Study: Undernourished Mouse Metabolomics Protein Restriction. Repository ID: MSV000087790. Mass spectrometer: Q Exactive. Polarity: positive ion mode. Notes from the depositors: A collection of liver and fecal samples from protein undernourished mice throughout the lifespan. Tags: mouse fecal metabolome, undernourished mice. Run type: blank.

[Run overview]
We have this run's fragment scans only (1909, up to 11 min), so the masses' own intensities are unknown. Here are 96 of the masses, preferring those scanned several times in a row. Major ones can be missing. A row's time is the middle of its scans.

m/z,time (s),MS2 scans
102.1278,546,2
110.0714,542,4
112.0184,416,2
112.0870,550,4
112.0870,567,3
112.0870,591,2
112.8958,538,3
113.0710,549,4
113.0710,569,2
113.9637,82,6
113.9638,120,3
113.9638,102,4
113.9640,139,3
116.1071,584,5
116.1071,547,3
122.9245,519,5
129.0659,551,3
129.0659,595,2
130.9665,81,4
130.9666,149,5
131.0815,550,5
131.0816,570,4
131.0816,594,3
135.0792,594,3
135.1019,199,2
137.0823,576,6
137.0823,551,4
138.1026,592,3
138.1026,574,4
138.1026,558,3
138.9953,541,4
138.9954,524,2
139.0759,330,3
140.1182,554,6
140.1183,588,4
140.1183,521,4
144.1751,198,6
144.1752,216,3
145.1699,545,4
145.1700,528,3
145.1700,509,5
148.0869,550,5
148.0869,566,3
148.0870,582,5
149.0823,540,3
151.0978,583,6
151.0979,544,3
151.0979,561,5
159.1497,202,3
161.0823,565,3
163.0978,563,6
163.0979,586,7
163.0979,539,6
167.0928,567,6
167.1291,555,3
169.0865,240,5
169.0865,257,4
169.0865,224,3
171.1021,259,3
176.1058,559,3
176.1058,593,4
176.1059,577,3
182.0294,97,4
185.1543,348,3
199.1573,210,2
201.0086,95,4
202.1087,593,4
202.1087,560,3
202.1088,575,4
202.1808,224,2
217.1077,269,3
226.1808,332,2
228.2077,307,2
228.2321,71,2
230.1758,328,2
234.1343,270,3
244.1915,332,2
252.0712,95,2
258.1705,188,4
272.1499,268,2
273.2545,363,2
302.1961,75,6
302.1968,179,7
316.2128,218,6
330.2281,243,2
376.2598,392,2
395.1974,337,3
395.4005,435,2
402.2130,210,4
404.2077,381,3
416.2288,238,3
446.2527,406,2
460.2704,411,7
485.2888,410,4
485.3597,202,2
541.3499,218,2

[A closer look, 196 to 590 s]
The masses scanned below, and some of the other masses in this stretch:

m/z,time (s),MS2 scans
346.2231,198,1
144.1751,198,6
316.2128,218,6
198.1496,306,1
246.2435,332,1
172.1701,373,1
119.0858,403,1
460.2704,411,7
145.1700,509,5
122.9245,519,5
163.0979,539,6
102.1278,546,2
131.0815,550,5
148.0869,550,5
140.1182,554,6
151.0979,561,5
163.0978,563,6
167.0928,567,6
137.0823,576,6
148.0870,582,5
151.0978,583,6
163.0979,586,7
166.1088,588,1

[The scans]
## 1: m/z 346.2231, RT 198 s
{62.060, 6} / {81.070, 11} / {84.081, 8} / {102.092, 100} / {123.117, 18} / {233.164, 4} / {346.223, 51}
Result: Ion C17H32NO6+, likely [M+H]+ of C17H31NO6; structure open. Confidence 0.98.
Chance of each structure for C17H31NO6 [M+H]+:
  16% CC1(C)CC(OC(=O)CCC(=O)OCCO)CC(C)(C)N1CCO (in silico)
  5% CC1(C)CC(OCCOC(=O)CCC(=O)O)CC(C)(C)N1CCO (in silico)
  79% none of these

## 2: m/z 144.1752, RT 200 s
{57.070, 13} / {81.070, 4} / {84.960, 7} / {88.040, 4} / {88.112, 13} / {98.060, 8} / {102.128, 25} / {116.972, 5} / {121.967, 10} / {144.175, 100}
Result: Ion C9H22N+, likely [M+H]+ of C9H21N; structure open. Confidence 0.96. Likely class: Organonitrogen compounds.
Chance of each structure for C9H21N [M+H]+:
  47% Tripropylamine, CCCN(CCC)CCC
  5% N-butyl-N-methylbutan-1-amine, CCCCN(C)CCCC
  48% none of these

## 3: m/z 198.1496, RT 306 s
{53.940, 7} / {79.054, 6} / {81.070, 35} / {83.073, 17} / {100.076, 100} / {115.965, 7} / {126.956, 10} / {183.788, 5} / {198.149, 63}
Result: Ion formula C11H20NO2+; adduct and structure open. Confidence 0.99.

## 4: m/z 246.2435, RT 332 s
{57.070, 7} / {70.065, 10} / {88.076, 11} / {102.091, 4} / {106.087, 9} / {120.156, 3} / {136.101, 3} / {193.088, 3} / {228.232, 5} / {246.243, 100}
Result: Ion formula C14H32NO2+; adduct and structure open. Confidence 1.00.

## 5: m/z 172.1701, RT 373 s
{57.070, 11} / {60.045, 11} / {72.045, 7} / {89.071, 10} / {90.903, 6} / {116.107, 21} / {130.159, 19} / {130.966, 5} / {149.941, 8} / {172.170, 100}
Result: Ion C10H22NO+, likely [M+H]+ of C10H21NO; structure open. Confidence 0.97.
Chance of each structure for C10H21NO [M+H]+:
  50% N,N-Dibutylacetamide, CCCCN(CCCC)C(C)=O
  50% none of these

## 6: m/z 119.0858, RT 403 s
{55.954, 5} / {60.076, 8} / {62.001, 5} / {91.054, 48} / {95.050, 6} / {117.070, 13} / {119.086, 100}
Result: Ion formula C9H11+; adduct and structure open. Confidence 1.00.

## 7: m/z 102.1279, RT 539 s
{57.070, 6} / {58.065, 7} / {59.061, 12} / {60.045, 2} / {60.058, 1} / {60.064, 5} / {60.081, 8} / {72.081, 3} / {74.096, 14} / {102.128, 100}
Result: Ion formula C6H16N+; adduct and structure open. Confidence 1.00. Likely class: Organonitrogen compounds.

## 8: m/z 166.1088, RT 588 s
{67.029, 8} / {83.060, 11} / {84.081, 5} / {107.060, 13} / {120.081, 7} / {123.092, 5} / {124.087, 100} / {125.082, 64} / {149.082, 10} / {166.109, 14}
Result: Ion formula C7H12N5+; adduct and structure open. Confidence 1.00.

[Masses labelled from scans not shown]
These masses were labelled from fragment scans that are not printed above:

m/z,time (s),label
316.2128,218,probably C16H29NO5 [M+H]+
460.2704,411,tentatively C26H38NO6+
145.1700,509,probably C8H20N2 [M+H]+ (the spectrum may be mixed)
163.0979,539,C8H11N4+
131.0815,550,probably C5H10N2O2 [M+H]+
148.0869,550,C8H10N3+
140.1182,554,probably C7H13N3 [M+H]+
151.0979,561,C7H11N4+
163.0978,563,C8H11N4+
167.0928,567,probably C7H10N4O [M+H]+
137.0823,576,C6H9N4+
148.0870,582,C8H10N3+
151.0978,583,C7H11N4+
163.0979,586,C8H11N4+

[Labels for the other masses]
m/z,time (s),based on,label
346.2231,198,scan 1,probably C17H31NO6 [M+H]+
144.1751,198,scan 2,probably C9H21N [M+H]+
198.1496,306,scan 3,C11H20NO2+
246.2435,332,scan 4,C14H32NO2+
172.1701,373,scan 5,probably C10H21NO [M+H]+
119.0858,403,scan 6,C9H11+
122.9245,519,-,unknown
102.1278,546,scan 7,C6H16N+
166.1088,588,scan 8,C7H12N5+